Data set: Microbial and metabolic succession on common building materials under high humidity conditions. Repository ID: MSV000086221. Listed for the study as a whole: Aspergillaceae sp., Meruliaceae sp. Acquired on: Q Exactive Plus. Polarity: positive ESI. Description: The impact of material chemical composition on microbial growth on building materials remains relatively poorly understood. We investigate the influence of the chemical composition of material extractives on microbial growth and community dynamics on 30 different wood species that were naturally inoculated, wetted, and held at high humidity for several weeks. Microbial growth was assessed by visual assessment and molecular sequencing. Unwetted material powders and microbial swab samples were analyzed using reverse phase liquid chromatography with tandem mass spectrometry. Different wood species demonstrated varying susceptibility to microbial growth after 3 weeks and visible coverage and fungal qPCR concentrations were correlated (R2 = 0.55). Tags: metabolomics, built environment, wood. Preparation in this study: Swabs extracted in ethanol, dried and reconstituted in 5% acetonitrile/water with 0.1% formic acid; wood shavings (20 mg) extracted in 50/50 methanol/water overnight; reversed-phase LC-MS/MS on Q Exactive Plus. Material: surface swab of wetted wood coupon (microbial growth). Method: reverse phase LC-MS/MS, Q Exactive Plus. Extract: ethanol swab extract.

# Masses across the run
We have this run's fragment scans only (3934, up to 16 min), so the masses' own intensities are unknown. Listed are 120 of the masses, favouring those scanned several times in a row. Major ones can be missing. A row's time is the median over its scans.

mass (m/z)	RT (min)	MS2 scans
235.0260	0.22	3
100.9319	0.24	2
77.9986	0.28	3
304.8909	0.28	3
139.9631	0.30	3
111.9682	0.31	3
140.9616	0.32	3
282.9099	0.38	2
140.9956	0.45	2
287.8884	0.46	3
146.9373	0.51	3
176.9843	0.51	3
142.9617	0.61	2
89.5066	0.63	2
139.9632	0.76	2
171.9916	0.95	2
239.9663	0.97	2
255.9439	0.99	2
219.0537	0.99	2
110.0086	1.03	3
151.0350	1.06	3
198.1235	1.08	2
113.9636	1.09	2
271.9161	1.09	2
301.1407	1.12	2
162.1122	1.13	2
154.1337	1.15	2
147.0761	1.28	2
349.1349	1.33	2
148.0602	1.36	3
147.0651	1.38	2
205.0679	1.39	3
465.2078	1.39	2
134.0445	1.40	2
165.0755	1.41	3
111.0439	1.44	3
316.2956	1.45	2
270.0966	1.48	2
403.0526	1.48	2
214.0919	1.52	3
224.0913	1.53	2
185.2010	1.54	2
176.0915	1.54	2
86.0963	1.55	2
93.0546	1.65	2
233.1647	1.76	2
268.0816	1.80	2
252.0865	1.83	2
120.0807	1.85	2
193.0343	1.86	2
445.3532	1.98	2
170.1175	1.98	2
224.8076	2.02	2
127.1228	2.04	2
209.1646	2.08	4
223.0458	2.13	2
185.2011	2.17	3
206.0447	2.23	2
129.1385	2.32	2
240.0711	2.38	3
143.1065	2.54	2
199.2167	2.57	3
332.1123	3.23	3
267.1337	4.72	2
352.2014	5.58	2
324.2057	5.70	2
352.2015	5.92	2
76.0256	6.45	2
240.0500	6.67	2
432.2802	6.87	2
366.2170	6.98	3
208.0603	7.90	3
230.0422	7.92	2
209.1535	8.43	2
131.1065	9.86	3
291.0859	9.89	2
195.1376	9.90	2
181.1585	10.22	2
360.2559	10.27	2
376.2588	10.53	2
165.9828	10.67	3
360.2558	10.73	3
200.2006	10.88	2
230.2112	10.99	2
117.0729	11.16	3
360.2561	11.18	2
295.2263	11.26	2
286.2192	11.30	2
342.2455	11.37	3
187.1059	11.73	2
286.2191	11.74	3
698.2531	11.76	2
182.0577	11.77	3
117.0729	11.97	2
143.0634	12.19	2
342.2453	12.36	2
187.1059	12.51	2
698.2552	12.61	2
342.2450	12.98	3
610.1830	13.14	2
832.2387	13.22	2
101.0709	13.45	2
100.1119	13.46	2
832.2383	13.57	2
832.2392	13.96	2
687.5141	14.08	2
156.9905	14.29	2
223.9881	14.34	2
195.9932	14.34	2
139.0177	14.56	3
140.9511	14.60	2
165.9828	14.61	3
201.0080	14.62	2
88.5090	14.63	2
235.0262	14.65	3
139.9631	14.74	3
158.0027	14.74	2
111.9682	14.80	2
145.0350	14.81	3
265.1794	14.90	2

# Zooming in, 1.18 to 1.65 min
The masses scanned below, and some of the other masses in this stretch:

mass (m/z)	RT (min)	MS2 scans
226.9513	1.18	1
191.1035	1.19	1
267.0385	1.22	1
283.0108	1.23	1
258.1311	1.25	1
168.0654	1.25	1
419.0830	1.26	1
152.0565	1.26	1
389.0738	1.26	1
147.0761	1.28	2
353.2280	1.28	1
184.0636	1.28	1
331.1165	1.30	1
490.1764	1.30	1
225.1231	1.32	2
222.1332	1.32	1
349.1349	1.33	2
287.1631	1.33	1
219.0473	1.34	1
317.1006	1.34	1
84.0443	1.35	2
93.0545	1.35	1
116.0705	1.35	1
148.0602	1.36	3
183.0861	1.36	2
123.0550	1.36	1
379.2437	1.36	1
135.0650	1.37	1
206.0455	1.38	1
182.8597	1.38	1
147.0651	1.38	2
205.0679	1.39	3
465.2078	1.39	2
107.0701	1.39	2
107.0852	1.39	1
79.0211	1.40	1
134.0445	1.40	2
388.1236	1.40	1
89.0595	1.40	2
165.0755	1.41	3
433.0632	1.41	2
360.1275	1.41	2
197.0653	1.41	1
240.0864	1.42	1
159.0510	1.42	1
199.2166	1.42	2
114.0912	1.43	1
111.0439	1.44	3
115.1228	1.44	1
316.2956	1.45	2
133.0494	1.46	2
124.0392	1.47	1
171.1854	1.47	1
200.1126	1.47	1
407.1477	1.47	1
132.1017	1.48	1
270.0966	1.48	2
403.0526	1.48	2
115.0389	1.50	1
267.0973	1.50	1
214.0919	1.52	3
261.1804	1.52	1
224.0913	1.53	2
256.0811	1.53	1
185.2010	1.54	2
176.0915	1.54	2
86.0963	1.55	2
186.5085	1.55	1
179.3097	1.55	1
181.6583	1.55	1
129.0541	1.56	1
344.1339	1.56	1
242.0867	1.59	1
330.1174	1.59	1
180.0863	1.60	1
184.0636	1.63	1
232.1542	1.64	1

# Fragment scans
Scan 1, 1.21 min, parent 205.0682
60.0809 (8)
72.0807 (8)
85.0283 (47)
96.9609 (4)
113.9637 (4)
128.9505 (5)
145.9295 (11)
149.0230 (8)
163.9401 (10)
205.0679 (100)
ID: Likely Mannitol, OCC(O)C(O)C(O)C(O)CO or a close isomer (C6H14O6, [M+Na]+).

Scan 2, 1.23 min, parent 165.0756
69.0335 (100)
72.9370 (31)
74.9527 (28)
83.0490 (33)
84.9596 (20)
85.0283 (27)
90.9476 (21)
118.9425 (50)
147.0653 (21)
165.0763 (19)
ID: Likely formula C6H12O5 ([M+H]+, ion C6H13O5+). Confidence 0.75.
Chance of each structure for C6H12O5 [M+H]+:
2-[(1R)-1,2-dihydroxyethyl]oxolane-3,4-diol, OCC(O)C1OCC(O)C1O 0.22
1,5-anhydro-glucitol, OCC1OCC(O)C(O)C1O 0.10
5-(hydroxymethyl)oxane-2,3,4-triol, OCC1COC(O)C(O)C1O 0.03
none of these 0.65
Peak formulas, by exact mass:
165.0763 C6H13O5+ precursor
147.0653 C6H11O4+ (loss of H2O)
85.0283 C4H5O2+
83.0490 C5H7O+
69.0335 C4H5O+

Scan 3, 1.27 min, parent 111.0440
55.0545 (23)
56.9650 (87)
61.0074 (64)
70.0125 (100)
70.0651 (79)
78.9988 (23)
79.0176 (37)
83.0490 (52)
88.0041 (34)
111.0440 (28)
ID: Precursor loses CO to 83.0490, CH4O to 79.0176. Fragments with one fitting formula: 83.0490 C5H7O+, 79.0176 C5H3O+, 55.0545 C4H7+.

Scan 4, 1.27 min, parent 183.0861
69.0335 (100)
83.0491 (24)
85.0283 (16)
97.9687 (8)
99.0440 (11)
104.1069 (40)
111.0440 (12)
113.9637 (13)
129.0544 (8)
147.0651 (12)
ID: Appears at about the same time as scan 1, and the two masses fit one molecule, C6H14O6, as [M+Na]+ there and [M+H]+ here. Likely Mannitol, OCC(O)C(O)C(O)C(O)CO or a close isomer (C6H14O6, [M+H]+). Confidence 0.88. Likely class: Organooxygen compounds.
Peak formulas, by exact mass:
147.0651 C6H11O4+ (loss of 2 H2O)
129.0544 C6H9O3+ (loss of 3 H2O)
111.0440 C6H7O2+
99.0440 C5H7O2+
85.0283 C4H5O2+
83.0491 C5H7O+
69.0335 C4H5O+

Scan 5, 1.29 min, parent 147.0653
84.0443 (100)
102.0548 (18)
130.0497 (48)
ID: Best ion formula, uncertain: C6H11O4+. May be an in-source fragment. Some main peaks are unassigned, so the spectrum may be mixed.

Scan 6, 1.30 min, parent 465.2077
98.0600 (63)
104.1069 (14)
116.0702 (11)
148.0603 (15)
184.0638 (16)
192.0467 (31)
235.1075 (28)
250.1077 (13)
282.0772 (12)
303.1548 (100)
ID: Tentatively COC1=C(NC(CCC(N)=O)COC2OC(CO)C(O)C(O)C2O)CC(O)(CO)CC1=O or a related isomer (C19H32N2O11, [M+H]+). Confidence 0.51.
Chance of each structure for C19H32N2O11 [M+H]+:
COC1=C(NC(CCC(N)=O)COC2OC(CO)C(O)C(O)C2O)CC(O)(CO)CC1=O 0.25
COC1=C(NC(CCC(N)=O)COC2C(CO)OC(O)C(O)C2O)CC(O)(CO)CC1=O 0.13
none of these 0.62
Peak formulas, by exact mass:
303.1548 C13H23N2O6+
250.1077 C13H16NO4+
235.1075 C12H15N2O3+
184.0638 C11H8N2O+•
148.0603 C5H10NO4+
116.0702 C5H10NO2+
104.1069 C5H14NO+
98.0600 C5H8NO+

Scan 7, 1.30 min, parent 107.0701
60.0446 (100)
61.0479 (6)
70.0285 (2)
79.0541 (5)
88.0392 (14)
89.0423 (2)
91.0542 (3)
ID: Likely formula C4H10O3 ([M+H]+, ion C4H11O3+). Some main peaks are unassigned, so the spectrum may be mixed.

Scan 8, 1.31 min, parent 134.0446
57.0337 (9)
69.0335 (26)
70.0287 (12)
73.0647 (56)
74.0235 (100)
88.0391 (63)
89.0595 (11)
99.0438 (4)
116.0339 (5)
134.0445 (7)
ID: Ion formula C4H8NO4+; adduct and structure open. Confidence 1.00. Likely class: Carboxylic acids and derivatives.
Peak formulas, by exact mass:
134.0445 C4H8NO4+ precursor
116.0339 C4H6NO3+ (loss of H2O)
88.0391 C3H6NO2+ (loss of CH2O2)
74.0235 C2H4NO2+ (loss of C2H4O2)
70.0287 C3H4NO+ (loss of CH2O2 + H2O)
57.0337 C3H5O+ (loss of CH3NO3)

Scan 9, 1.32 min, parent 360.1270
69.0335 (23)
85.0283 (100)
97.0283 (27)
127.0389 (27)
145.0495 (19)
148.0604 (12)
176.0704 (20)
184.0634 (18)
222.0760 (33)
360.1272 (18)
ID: Ranked ion formulas (unconfirmed): C19H22NO4S+, score 0.16; C13H23NNaO9+, score 0.09. Fragments with one fitting formula: 148.0604 C5H10NO4+, 145.0495 C6H9O4+, 127.0389 C6H7O3+, 97.0283 C5H5O2+, 85.0283 C4H5O2+, 69.0335 C4H5O+.

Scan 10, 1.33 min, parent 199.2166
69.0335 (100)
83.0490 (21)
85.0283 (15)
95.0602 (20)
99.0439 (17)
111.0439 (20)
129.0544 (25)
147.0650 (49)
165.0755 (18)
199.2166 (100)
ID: Best ion formula, uncertain: C12H27N2+. Some main peaks are unassigned, so the spectrum may be mixed.

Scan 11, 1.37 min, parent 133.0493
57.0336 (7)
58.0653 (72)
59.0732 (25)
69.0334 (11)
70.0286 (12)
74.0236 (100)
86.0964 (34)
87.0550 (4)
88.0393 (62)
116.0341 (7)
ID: Precursor loses CH2O2 + H2O to 69.0334. Fragments with one fitting formula: 88.0393 C3H6NO2+, 74.0236 C2H4NO2+, 70.0286 C3H4NO+, 69.0334 C4H5O+, 57.0336 C3H5O+.

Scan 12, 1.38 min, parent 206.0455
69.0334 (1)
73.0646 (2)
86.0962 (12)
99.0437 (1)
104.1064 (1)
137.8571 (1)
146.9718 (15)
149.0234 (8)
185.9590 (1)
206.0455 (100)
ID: Likely choline sulfate, C[N+](C)(C)CCOS(=O)(=O)[O-] (C5H13NO4S, [M+Na]+). Confidence 0.74. Likely class: Organic sulfuric acids and derivatives.
Chance of each structure for C5H13NO4S [M+Na]+:
choline sulfate, C[N+](C)(C)CCOS(=O)(=O)[O-] 0.74
none of these 0.26
Peak formulas, by exact mass:
206.0455 C5H13NNaO4S+ precursor
146.9718 C2H4NaO4S+ (loss of C3H9N)
99.0437 C5H7O2+
86.0962 C5H12N+
73.0646 C4H9O+
69.0334 C4H5O+

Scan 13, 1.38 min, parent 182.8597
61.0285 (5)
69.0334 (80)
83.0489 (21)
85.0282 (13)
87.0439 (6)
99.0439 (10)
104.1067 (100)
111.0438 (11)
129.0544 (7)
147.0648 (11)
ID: No annotation.

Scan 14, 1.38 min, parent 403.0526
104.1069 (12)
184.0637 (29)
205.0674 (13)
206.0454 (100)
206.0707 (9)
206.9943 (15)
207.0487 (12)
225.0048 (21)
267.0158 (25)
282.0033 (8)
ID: Fragments with one fitting formula: 104.1069 C5H14NO+.

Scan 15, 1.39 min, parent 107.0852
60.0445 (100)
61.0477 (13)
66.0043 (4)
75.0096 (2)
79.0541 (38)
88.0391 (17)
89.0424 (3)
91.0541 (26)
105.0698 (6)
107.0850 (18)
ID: Ion formula C8H11+; adduct and structure open. Some main peaks are unassigned, so the spectrum may be mixed.

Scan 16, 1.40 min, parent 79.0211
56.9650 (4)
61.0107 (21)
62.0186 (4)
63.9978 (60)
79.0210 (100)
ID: C2H6OS, seen as [M+H]+; assigned to Dimethyl sulfoxide, C[S+](C)[O-]. Confidence 0.90.
Chance of each structure for C2H6OS [M+H]+:
Dimethyl sulfoxide, C[S+](C)[O-] 0.90
none of these 0.10
Peak formulas, by exact mass:
79.0210 C2H7OS+ precursor
61.0107 C2H5S+ (loss of H2O)

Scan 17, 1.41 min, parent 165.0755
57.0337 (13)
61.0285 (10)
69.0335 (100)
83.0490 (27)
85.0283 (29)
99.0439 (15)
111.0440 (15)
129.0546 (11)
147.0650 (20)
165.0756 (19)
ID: Ion formula C6H13O5+; adduct and structure open. Confidence 1.00. Likely class: Organooxygen compounds. May be an in-source fragment.
Peak formulas, by exact mass:
165.0756 C6H13O5+ precursor
147.0650 C6H11O4+ (loss of H2O)
129.0546 C6H9O3+ (loss of 2 H2O)
111.0440 C6H7O2+ (loss of 3 H2O)
99.0439 C5H7O2+
85.0283 C4H5O2+
83.0490 C5H7O+
69.0335 C4H5O+
61.0285 C2H5O2+
57.0337 C3H5O+

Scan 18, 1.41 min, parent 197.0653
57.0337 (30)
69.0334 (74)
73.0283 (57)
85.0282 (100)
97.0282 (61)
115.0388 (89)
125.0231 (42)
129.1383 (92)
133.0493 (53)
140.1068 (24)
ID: Likely Gluconic acid, O=C(O)C(O)C(O)C(O)C(O)CO or a close isomer (C6H12O7, [M+H]+). Confidence 0.80. Likely class: Organooxygen compounds.
Peak formulas, by exact mass:
133.0493 C5H9O4+ (loss of CH2O2 + H2O)
125.0231 C6H5O3+
115.0388 C5H7O3+
97.0282 C5H5O2+
85.0282 C4H5O2+
73.0283 C3H5O2+
69.0334 C4H5O+
57.0337 C3H5O+

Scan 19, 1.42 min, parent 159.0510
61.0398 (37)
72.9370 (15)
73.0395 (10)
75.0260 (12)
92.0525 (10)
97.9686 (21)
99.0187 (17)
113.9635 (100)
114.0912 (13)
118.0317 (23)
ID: Best ion formula, uncertain: C4H7N4O3+. Some main peaks are unassigned, so the spectrum may be mixed.

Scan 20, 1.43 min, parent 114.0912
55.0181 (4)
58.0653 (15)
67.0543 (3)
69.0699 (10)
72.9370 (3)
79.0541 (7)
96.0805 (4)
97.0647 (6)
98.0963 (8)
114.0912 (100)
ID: Ion formula C6H12NO+; adduct and structure open. Confidence 1.00.
Peak formulas, by exact mass:
114.0912 C6H12NO+ precursor
97.0647 C6H9O+ (loss of NH3)
96.0805 C6H10N+ (loss of H2O)
79.0541 C6H7+ (loss of H2O + NH3)
69.0699 C5H9+ (loss of CH3NO)
67.0543 C5H7+ (loss of CH5NO)
58.0653 C3H8N+ (loss of C3H4O)
55.0181 C3H3O+ (loss of C3H9N)

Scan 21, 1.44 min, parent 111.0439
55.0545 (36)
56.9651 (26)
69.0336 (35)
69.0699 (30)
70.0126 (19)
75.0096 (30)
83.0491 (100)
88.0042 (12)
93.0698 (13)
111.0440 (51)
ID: Ion formula C6H7O2+; adduct and structure open. May be an in-source fragment. Confidence 1.00.
Peak formulas, by exact mass:
111.0440 C6H7O2+ precursor
83.0491 C5H7O+ (loss of CO)
69.0336 C4H5O+ (loss of C2H2O)
55.0545 C4H7+ (loss of C2O2)

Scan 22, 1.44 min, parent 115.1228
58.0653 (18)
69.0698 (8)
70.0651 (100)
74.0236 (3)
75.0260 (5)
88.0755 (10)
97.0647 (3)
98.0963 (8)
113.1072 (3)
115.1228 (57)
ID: Likely formula C6H14N2 ([M+H]+, ion C6H15N2+). Confidence 0.85.
Chance of each structure for C6H14N2 [M+H]+:
2,5-dimethylpiperazine, CC1CNC(C)CN1 0.06
1,5-Diazacyclooctane, C1CNCCCNC1 0.04
none of these 0.90
Peak formulas, by exact mass:
115.1228 C6H15N2+ precursor
98.0963 C6H12N+ (loss of NH3)
70.0651 C4H8N+ (loss of C2H7N)
69.0698 C5H9+ (loss of CH6N2)
58.0653 C3H8N+ (loss of C3H7N)

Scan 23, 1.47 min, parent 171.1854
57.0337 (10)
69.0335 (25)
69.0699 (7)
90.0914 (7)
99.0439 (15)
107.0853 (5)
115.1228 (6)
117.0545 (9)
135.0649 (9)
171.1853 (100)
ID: Best ion formula, uncertain: C10H23N2+. Another ion of the same compound would help confirm this.

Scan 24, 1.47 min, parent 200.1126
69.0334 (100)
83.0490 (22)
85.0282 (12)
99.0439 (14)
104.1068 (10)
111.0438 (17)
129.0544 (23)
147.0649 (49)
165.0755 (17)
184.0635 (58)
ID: This mass peaks at the same time as that of scan 1, and together they fit one molecule, C6H14O6, as [M+Na]+ there and [M+NH4]+ here. Tentatively Mannitol, OCC(O)C(O)C(O)C(O)CO or a related isomer (C6H14O6, [M+NH4]+). Confidence 0.65. Likely class: Organooxygen compounds.
Peak formulas, by exact mass:
165.0755 C6H13O5+ (loss of H2O + NH3)
147.0649 C6H11O4+ (loss of 2 H2O + NH3)
129.0544 C6H9O3+
111.0438 C6H7O2+
99.0439 C5H7O2+
85.0282 C4H5O2+
83.0490 C5H7O+
69.0334 C4H5O+

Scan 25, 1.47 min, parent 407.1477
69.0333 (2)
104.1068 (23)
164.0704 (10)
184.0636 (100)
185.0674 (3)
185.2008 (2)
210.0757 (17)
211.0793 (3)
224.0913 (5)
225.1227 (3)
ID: Ranked ion formulas (unconfirmed): C16H27N2O8S+, score 0.27. Fragments with one fitting formula: 104.1068 C5H14NO+. Often a marker: 104.1068 (choline); isomers are possible.

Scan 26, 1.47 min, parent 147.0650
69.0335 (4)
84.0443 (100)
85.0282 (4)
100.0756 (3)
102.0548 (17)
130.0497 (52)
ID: Best ion formula, uncertain: C6H11O4+. May be an in-source fragment. Some main peaks are unassigned, so the spectrum may be mixed.

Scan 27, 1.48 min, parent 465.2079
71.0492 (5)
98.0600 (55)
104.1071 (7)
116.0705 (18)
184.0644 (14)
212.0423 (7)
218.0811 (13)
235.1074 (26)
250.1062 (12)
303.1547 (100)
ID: Tentatively COC1=C(NC(CCC(N)=O)COC2OC(CO)C(O)C(O)C2O)CC(O)(CO)CC1=O or a related isomer (C19H32N2O11, [M+H]+). Confidence 0.51.
Chance of each structure for C19H32N2O11 [M+H]+:
COC1=C(NC(CCC(N)=O)COC2OC(CO)C(O)C(O)C2O)CC(O)(CO)CC1=O 0.26
COC1=C(NC(CCC(N)=O)COC2C(CO)OC(O)C(O)C2O)CC(O)(CO)CC1=O 0.13
none of these 0.61
Peak formulas, by exact mass:
303.1547 C13H23N2O6+
250.1062 C13H16NO4+
235.1074 C12H15N2O3+
218.0811 C12H12NO3+
116.0705 C5H10NO2+
104.1071 C5H14NO+
98.0600 C5H8NO+
71.0492 C4H7O+

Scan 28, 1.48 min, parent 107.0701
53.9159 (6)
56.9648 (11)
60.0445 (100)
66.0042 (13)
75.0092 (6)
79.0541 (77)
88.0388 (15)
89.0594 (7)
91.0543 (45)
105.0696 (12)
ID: Likely formula C4H10O3 ([M+H]+, ion C4H11O3+). Some main peaks are unassigned, so the spectrum may be mixed.

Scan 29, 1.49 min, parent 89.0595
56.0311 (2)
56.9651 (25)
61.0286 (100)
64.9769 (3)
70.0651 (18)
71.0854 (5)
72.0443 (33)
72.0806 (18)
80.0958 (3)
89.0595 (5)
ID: Precursor loses C2H4 to 61.0286. Fragments with one fitting formula: 61.0286 C2H5O2+.

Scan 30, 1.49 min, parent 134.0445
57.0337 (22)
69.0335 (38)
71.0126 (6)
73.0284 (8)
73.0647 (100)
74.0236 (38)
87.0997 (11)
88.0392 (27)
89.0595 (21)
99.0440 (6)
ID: Likely Aspartic acid, NC(CC(=O)O)C(=O)O (C4H7NO4, [M+H]+).

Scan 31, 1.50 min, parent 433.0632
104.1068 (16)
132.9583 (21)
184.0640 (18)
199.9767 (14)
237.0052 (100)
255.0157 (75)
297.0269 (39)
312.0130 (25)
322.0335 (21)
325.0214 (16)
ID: Fragments with one fitting formula: 104.1068 C5H14NO+. Often a marker: 104.1068 (choline); isomers are possible.

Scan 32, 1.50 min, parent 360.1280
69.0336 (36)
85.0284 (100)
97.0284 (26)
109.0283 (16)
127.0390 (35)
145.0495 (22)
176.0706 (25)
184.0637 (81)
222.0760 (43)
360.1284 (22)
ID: Best ion formula, uncertain: C15H22NO9+. This scan alone may not settle the call. Confidence 0.63.
Peak formulas, by exact mass:
360.1284 C15H22NO9+ precursor
222.0760 C11H12NO4+
176.0706 C10H10NO2+
145.0495 C6H9O4+
127.0390 C6H7O3+
109.0283 C6H5O2+
97.0284 C5H5O2+
85.0284 C4H5O2+
69.0336 C4H5O+

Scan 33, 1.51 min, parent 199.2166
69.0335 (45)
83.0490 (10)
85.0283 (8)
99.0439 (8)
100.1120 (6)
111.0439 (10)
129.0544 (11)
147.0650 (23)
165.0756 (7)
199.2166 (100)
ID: Best ion formula, uncertain: C12H27N2+.

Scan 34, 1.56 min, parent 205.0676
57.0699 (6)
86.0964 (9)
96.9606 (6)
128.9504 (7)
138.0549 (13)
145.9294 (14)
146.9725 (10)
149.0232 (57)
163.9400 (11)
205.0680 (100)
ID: Fragments with one fitting formula: 138.0549 C7H8NO2+.

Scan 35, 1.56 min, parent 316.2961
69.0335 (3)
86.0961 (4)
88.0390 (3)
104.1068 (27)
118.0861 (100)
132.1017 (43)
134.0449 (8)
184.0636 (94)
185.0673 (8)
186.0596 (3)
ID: Fragments with one fitting formula: 132.1017 C6H14NO2+, 118.0861 C5H12NO2+, 104.1068 C5H14NO+. Often a marker: 104.1068 (choline); isomers are possible.

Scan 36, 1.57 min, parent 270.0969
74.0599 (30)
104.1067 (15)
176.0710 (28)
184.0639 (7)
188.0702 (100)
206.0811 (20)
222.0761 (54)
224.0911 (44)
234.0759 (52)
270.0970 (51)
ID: Likely formula C12H15NO6 ([M+H]+, ion C12H16NO6+). Confidence 0.95. Likely class: Tetrahydroisoquinolines.
Chance of each structure for C12H15NO6 [M+H]+:
O=C(O)C1Cc2cc(O)c(O)cc2C(C(O)CO)N1 0.34
O=C(O)C1Cc2cc(O)c(O)cc2C(CO)(CO)N1 (in silico) 0.03
none of these 0.63
Peak formulas, by exact mass:
270.0970 C12H16NO6+ precursor
234.0759 C12H12NO4+ (loss of 2 H2O)
224.0911 C11H14NO4+ (loss of CH2O2)
222.0761 C11H12NO4+ (loss of CH4O2)
206.0811 C11H12NO3+ (loss of CH2O2 + H2O)
188.0702 C11H10NO2+
176.0710 C10H10NO2+ (loss of C2H6O4)
74.0599 C3H8NO+

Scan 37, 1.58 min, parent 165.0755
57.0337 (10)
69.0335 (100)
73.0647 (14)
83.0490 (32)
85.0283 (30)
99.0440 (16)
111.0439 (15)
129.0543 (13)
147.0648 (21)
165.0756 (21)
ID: Ion formula C6H13O5+; adduct and structure open. Confidence 1.00. Likely class: Organooxygen compounds.
Peak formulas, by exact mass:
165.0756 C6H13O5+ precursor
147.0648 C6H11O4+ (loss of H2O)
129.0543 C6H9O3+ (loss of 2 H2O)
111.0439 C6H7O2+ (loss of 3 H2O)
99.0440 C5H7O2+
85.0283 C4H5O2+
83.0490 C5H7O+
73.0647 C4H9O+ (loss of C2H4O4)
69.0335 C4H5O+
57.0337 C3H5O+

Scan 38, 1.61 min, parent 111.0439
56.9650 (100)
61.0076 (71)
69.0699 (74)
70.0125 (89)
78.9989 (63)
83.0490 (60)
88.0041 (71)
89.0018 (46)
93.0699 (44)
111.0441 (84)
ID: Likely formula C6H6O2 ([M+H]+, ion C6H7O2+).

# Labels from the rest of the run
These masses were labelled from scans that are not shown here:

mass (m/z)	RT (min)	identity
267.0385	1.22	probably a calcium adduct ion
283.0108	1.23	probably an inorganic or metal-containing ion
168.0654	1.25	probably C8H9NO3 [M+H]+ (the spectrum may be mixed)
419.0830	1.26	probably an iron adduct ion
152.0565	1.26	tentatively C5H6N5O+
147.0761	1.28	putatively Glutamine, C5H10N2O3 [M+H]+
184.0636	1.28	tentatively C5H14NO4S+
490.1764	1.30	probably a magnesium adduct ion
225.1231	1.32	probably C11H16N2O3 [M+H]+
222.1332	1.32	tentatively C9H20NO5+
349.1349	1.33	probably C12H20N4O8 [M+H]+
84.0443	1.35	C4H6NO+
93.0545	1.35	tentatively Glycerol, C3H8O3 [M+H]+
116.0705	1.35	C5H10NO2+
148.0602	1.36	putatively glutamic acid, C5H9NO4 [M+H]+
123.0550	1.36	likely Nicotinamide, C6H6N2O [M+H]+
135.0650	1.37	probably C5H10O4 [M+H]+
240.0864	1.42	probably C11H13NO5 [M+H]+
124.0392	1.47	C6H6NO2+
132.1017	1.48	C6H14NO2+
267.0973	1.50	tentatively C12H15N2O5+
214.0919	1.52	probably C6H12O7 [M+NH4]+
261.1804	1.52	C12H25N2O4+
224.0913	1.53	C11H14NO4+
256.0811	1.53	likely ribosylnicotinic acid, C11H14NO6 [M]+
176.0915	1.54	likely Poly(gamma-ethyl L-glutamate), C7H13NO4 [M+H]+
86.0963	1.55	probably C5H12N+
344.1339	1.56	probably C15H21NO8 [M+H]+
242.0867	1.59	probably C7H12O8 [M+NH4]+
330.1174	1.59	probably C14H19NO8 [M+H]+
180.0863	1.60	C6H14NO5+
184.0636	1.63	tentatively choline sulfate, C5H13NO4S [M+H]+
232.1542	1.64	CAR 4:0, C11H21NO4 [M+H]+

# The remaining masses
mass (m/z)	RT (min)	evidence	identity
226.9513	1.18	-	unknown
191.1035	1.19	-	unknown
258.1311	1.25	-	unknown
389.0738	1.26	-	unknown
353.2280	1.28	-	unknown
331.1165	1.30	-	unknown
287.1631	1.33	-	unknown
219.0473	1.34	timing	probably [M+Na]+ of the molecule that gives 197.0653 (likely Gluconic acid or an isomer)
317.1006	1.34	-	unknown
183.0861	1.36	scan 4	likely Mannitol or an isomer, C6H14O6 [M+H]+
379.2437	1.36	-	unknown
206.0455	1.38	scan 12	likely choline sulfate, C5H13NO4S [M+Na]+
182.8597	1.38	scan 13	unknown
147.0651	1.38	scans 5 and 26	tentatively C6H11O4+ (the spectrum may be mixed)
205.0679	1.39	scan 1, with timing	probably [M+Na]+ of the molecule that gives 183.0861 (likely Mannitol or an isomer)
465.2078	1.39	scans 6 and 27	tentatively COC1=C(NC(CCC(N)=O)COC2OC(CO)C(O)C(O)C2O)CC(O)(CO)CC1=O or an isomer, C19H32N2O11 [M+H]+
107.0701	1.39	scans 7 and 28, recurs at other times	probably C4H10O3 [M+H]+ (the spectrum may be mixed) (perhaps background, or a peak's tail)
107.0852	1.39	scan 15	probably C8H11+ (the spectrum may be mixed)
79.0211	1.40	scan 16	Dimethyl sulfoxide, C2H6OS [M+H]+, usually a lab contaminant
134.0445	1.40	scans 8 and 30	likely Aspartic acid, C4H7NO4 [M+H]+
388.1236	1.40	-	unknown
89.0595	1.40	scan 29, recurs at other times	unknown (perhaps background, or a peak's tail)
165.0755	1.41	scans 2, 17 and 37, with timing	probably [M+H-H2O]+ of the molecule that gives 183.0861 (likely Mannitol or an isomer)
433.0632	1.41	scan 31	unknown
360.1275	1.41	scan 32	tentatively C15H22NO9+
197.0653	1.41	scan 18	likely Gluconic acid or an isomer, C6H12O7 [M+H]+
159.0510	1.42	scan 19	tentatively C4H7N4O3+ (the spectrum may be mixed)
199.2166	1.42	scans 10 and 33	tentatively C12H27N2+ (the spectrum may be mixed)
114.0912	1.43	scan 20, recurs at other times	C6H12NO+ (perhaps background, or a peak's tail)
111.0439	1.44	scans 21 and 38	probably C6H6O2 [M+H]+
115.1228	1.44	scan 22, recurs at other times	probably C6H14N2 [M+H]+ (perhaps background, or a peak's tail)
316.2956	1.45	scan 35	unknown
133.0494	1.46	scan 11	unknown
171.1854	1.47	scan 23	tentatively C10H23N2+
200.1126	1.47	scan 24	tentatively Mannitol or an isomer, C6H14O6 [M+NH4]+
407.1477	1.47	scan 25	unknown
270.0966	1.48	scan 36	probably C12H15NO6 [M+H]+
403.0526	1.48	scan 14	unknown
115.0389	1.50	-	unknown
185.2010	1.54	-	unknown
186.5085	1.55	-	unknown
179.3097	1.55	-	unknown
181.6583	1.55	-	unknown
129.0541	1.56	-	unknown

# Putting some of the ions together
- At 1.36 min, 3 masses probably come from one molecule, likely Mannitol or an isomer (C6H14O6): 183.0861 [M+H]+, 205.0679 [M+Na]+ and 165.0755 [M+H-H2O]+.
- At 1.41 min, 2 masses probably come from one molecule, likely Gluconic acid or an isomer (C6H12O7): 197.0653 [M+H]+ and 219.0473 [M+Na]+.